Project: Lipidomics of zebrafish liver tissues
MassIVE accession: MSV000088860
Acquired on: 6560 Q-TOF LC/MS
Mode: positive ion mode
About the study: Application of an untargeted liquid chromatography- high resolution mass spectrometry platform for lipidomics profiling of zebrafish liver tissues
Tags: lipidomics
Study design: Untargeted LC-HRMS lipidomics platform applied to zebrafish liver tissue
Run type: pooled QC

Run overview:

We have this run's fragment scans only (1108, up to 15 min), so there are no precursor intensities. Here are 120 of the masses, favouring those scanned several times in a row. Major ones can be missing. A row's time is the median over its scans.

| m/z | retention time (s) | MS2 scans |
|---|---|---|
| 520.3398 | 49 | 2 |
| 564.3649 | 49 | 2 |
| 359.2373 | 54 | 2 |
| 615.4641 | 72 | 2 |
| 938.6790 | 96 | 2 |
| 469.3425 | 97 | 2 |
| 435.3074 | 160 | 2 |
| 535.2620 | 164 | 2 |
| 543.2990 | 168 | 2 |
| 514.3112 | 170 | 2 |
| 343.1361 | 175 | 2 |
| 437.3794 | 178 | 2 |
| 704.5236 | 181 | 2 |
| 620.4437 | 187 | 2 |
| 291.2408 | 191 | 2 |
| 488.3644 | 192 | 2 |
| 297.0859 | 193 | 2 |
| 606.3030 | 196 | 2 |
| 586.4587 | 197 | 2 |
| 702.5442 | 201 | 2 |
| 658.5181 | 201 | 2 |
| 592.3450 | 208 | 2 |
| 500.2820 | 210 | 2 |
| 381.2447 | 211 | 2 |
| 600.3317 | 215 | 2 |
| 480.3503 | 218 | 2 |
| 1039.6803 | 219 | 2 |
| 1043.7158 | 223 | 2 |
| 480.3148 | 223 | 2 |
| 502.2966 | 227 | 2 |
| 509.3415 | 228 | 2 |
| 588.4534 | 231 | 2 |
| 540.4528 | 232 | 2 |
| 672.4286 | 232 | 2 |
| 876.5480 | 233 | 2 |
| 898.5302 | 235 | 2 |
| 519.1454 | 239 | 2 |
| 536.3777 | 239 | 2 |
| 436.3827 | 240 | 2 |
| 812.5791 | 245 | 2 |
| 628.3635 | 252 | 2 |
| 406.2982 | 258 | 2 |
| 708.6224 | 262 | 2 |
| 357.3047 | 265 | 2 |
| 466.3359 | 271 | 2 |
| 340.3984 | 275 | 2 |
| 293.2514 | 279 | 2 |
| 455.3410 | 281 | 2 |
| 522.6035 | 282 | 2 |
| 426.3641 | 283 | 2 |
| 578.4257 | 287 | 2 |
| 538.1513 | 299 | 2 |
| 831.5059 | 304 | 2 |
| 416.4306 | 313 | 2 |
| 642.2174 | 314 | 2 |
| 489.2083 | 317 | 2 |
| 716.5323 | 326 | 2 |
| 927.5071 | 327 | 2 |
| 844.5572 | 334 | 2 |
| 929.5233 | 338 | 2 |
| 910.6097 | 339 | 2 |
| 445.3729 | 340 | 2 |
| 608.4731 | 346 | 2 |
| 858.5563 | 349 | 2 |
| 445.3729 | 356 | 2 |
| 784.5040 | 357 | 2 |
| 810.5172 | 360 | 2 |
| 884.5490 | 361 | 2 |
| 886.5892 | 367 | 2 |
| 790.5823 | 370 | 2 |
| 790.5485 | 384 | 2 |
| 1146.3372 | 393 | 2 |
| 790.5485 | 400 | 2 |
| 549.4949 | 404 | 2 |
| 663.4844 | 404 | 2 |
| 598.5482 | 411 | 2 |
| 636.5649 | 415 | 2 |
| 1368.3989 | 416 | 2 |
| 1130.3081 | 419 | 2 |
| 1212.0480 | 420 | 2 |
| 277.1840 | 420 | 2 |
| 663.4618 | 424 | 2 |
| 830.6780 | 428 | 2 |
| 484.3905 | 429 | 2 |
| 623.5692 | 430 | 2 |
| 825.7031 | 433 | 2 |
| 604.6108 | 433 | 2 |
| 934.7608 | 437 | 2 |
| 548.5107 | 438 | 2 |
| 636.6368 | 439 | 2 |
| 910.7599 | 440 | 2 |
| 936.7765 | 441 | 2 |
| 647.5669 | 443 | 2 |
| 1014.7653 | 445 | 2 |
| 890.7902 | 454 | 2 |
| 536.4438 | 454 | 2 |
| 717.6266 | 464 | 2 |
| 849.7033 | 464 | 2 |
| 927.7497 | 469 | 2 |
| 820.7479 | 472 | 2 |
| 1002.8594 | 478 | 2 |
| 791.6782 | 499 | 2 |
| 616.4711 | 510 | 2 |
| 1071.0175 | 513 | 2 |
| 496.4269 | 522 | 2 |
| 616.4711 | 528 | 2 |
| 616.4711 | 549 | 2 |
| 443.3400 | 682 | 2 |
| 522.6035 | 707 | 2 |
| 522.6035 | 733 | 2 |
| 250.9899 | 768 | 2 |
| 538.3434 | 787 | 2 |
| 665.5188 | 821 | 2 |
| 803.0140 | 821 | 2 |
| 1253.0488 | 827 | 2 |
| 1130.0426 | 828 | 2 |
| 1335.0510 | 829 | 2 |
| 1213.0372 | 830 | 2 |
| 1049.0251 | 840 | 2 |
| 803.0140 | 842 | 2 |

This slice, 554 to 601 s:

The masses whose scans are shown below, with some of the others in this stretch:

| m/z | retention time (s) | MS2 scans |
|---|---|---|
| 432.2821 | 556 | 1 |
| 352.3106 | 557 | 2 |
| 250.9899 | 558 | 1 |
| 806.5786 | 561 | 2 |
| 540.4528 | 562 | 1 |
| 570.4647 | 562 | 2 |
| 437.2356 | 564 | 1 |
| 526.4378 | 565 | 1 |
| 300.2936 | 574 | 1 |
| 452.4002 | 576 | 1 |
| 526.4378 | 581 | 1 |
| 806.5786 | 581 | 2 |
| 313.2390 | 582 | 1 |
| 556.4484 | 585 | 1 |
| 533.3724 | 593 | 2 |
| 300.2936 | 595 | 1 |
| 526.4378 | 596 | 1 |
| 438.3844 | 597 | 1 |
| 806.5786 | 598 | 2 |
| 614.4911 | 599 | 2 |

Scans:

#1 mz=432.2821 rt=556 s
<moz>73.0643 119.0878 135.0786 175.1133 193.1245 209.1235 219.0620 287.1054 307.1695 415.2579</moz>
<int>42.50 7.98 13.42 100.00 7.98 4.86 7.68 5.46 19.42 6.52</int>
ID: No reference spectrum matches. Formula: undetermined.

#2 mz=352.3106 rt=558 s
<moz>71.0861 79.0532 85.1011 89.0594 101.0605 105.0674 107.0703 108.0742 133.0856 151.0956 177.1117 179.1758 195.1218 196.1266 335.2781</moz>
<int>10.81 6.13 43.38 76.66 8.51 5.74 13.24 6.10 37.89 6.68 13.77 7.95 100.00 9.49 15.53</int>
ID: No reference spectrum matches. Formula: undetermined. By mass alone: 107.0703 C4H11O3+, 101.0605 C5H9O2+, 89.0594 C4H9O2+, 85.1011 C6H13+, 71.0861 C5H11+. Possible markers: 89.0594 (polyethylene glycol unit).

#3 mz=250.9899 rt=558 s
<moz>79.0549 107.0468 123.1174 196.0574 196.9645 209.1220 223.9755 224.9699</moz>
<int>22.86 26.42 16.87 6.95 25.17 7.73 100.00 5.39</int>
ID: Reads as inorganic or metal-containing ion. (p = 0.80)

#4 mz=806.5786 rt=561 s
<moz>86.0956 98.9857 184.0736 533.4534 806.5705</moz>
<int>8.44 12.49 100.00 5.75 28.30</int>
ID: phosphatidylcholine; PC 38:6; C46H80NO8P; [M+H]+.
Peak assignments:
m/z 86.0956 C5H12N+
m/z 184.0736 C5H15NO4P+
m/z 533.4534 C34H61O4+
m/z 806.5705 precursor

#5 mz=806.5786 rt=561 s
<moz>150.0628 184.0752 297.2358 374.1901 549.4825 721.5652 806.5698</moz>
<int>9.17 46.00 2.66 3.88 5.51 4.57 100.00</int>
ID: C46H81NO8P+; most likely C46H80NO8P as [M+H]+. No structure assigned. (p = 0.82). Class: Glycerophospholipids.
Peak assignments:
m/z 184.0752 C12H10NO+
m/z 806.5698 precursor

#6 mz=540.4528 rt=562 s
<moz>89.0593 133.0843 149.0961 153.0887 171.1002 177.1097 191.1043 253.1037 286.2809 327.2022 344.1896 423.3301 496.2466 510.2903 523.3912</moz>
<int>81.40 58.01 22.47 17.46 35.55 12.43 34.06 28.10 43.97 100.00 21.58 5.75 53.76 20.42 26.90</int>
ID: Best ion formula, uncertain: C28H62NO8+. A better scan would help confirm this.

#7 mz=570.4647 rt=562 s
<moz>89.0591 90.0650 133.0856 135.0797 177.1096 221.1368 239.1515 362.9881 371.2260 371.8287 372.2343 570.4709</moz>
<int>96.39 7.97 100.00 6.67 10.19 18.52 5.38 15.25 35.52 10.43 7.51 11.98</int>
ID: C29H64NO9+; most likely C29H60O9 as [M+NH4]+. No structure assigned. (p = 0.94). Class: Organooxygen compounds.
Chance of each structure for C29H60O9 [M+NH4]+:
CCCCCCCCCCCC(C)OCCOCCOCCOCCOCCOCCOCCOCCO 26%
CCCCCCCCCCCCCOCCOCCOCCOCCOCCOCCOCCOCCO 14%
CCCCCCCCCCC(CC)OCCOCCOCCOCCOCCOCCOCCOCCO (in silico) 4%
CCCCCCC(CCCCCC)OCCOCCOCCOCCOCCOCCOCCOCCO (in silico) 3%
something else 53%
Peak assignments:
m/z 89.0591 C4H9O2+
m/z 133.0856 C6H13O3+
m/z 135.0797 C9H11O+
m/z 221.1368 C10H21O5+
m/z 371.2260 C16H35O9+

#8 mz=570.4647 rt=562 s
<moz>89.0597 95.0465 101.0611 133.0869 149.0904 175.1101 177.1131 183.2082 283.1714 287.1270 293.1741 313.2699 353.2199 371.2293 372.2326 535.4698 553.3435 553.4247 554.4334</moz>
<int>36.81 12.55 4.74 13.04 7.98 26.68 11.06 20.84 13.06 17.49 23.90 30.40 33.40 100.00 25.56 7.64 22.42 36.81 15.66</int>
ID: Ion formula C29H64NO9+; adduct and structure open. A better scan would help confirm this.

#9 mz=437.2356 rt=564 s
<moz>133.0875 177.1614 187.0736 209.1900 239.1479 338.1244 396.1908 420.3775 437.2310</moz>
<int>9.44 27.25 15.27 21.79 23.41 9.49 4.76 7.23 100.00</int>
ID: Best ion formula, uncertain: C27H33O5+. A better scan would help confirm this.

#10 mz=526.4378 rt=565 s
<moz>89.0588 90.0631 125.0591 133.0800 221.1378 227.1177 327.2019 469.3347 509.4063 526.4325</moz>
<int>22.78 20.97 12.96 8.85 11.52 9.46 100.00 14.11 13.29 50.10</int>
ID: C27H60NO8+; most likely C27H56O8 as [M+NH4]+. No structure assigned. (p = 0.88).
Chance of each structure for C27H56O8 [M+NH4]+:
CCCCCCCCCCCCCOCCOCCOCCOCCOCCOCCOCCO 11%
CCCCCCCCCCCC(C)OCCOCCOCCOCCOCCOCCOCCO (in silico) 10%
CC(C)CCCCCCCCCCOCCOCCOCCOCCOCCOCCOCCO 5%
CCCCC(CCCC)(CCCC)OCCOCCOCCOCCOCCOCCOCCO 4%
something else 70%
Peak assignments:
m/z 125.0591 C7H9O2+
m/z 327.2019 C14H31O8+
m/z 509.4063 C27H57O8+ (NH3 lost)
m/z 526.4325 precursor

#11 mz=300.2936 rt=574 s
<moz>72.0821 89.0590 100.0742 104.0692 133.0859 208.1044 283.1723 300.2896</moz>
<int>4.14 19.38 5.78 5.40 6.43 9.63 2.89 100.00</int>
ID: Best ion formula, uncertain: C18H38NO2+. A better scan would help confirm this.

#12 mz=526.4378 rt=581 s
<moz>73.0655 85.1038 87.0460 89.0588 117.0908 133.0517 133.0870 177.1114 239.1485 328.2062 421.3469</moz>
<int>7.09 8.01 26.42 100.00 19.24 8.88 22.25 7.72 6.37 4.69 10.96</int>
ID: C27H60NO8+; most likely C27H56O8 as [M+NH4]+. No structure assigned. (p = 0.90). Class: Organooxygen compounds.
Peak assignments:
m/z 73.0655 C4H9O+
m/z 117.0908 C6H13O2+
m/z 239.1485 C10H23O6+

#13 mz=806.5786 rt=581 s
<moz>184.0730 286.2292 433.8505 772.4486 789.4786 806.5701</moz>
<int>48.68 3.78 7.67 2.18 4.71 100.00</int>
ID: Fragments are those of a phosphatidylcholine. Mass fits PC 38:6, C46H80NO8P, as [M+H]+.
Peak assignments:
m/z 184.0730 C5H15NO4P+
m/z 806.5701 precursor

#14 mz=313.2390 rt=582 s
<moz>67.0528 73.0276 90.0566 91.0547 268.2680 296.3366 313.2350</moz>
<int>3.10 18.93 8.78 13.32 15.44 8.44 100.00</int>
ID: C18H33O4+; most likely C18H32O4 as [M+H]+. No structure assigned.

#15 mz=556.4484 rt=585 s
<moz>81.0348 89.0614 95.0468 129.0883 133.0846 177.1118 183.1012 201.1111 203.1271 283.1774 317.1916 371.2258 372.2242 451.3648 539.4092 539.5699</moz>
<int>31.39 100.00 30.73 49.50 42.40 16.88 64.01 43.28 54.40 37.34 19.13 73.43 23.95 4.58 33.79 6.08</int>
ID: Best ion formula, uncertain: C28H62NO9+. (p = 0.60).
Peak assignments:
m/z 177.1118 C8H17O4+
m/z 183.1012 C10H15O3+
m/z 201.1111 C10H17O4+
m/z 203.1271 C10H19O4+
m/z 283.1774 C15H25NO4+•
m/z 371.2258 C16H35O9+
m/z 372.2242 C15H34NO9+

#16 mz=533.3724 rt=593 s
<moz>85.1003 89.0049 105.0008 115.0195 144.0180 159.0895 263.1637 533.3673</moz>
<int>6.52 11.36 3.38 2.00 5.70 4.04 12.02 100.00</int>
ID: Best ion formula, uncertain: C26H54NaO9+. This ion alone may not settle the call. (p = 0.68).
Peak assignments:
m/z 85.1003 C6H13+
m/z 263.1637 C16H23O3+
m/z 533.3673 precursor

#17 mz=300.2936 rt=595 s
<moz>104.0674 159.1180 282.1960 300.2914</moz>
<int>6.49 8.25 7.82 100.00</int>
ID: Ion formula C18H38NO2+; adduct and structure open. A better scan would help confirm this.

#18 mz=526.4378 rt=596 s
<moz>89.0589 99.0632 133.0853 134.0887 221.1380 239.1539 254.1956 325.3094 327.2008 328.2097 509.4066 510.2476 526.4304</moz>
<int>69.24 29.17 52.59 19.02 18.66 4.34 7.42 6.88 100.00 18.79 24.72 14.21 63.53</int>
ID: C27H60NO8+; most likely C27H56O8 as [M+NH4]+. No structure assigned. (p = 0.91).
Chance of each structure for C27H56O8 [M+NH4]+:
CCCCCCCCCCCCCOCCOCCOCCOCCOCCOCCOCCO 19%
CCCCCCCCCCCC(C)OCCOCCOCCOCCOCCOCCOCCO (in silico) 10%
something else 71%
Peak assignments:
m/z 327.2008 C14H31O8+
m/z 509.4066 C27H57O8+ (NH3 lost)
m/z 526.4304 precursor

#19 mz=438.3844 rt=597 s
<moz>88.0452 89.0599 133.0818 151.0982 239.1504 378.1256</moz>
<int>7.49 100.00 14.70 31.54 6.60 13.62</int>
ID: Ion formula C23H52NO6+; adduct and structure open. (p = 0.94).
Peak assignments:
m/z 151.0982 C9H13NO+•

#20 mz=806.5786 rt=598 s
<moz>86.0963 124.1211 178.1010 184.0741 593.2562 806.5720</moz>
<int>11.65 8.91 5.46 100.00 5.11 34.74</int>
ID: phosphatidylcholine; PC 38:6; C46H80NO8P; [M+H]+.
Peak assignments:
m/z 86.0963 C5H12N+
m/z 184.0741 C5H15NO4P+
m/z 806.5720 precursor

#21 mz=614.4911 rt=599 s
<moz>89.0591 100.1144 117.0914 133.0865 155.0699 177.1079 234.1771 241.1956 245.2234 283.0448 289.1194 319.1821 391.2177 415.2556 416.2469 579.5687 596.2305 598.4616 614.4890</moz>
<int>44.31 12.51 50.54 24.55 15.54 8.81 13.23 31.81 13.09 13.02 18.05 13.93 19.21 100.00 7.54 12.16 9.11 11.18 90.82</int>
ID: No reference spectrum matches. Formula: undetermined. By mass alone: 133.0865 C6H13O3+, 117.0914 C6H13O2+, 89.0591 C4H9O2+. Possible markers: 133.0865 (polyethylene glycol unit), 89.0591 (polyethylene glycol unit).

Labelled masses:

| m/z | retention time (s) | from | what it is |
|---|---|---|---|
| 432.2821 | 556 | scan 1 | unknown |
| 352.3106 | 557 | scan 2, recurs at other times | unknown (perhaps background, or a peak's tail) |
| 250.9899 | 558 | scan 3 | probably an inorganic or metal-containing ion |
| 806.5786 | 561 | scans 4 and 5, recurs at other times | PC 38:6, C46H80NO8P [M+H]+ (perhaps background, or a peak's tail) |
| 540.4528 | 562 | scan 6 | tentatively C28H62NO8+ |
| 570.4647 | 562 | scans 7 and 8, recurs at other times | probably C29H60O9 [M+NH4]+ (perhaps background, or a peak's tail) |
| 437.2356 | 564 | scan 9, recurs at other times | tentatively C27H33O5+ (perhaps background, or a peak's tail) |
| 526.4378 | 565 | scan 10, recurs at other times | probably C27H56O8 [M+NH4]+ (perhaps background, or a peak's tail) |
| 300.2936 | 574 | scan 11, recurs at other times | tentatively C18H38NO2+ (perhaps background, or a peak's tail) |
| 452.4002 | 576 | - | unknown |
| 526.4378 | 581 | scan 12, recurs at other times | probably C27H56O8 [M+NH4]+ (perhaps background, or a peak's tail) |
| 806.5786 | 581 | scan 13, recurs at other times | PC 38:6, C46H80NO8P [M+H]+ (perhaps background, or a peak's tail) |
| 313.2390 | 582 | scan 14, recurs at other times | probably C18H32O4 [M+H]+ (perhaps background, or a peak's tail) |
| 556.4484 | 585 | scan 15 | tentatively C28H62NO9+ |
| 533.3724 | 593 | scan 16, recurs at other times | tentatively C26H54NaO9+ (perhaps background, or a peak's tail) |
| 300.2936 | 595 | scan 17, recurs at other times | probably C18H38NO2+ (perhaps background, or a peak's tail) |
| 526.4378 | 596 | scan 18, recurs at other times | probably C27H56O8 [M+NH4]+ (perhaps background, or a peak's tail) |
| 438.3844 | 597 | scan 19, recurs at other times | C23H52NO6+ (perhaps background, or a peak's tail) |
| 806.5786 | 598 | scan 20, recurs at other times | PC 38:6, C46H80NO8P [M+H]+ (perhaps background, or a peak's tail) |
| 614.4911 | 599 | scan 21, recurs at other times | unknown (perhaps background, or a peak's tail) |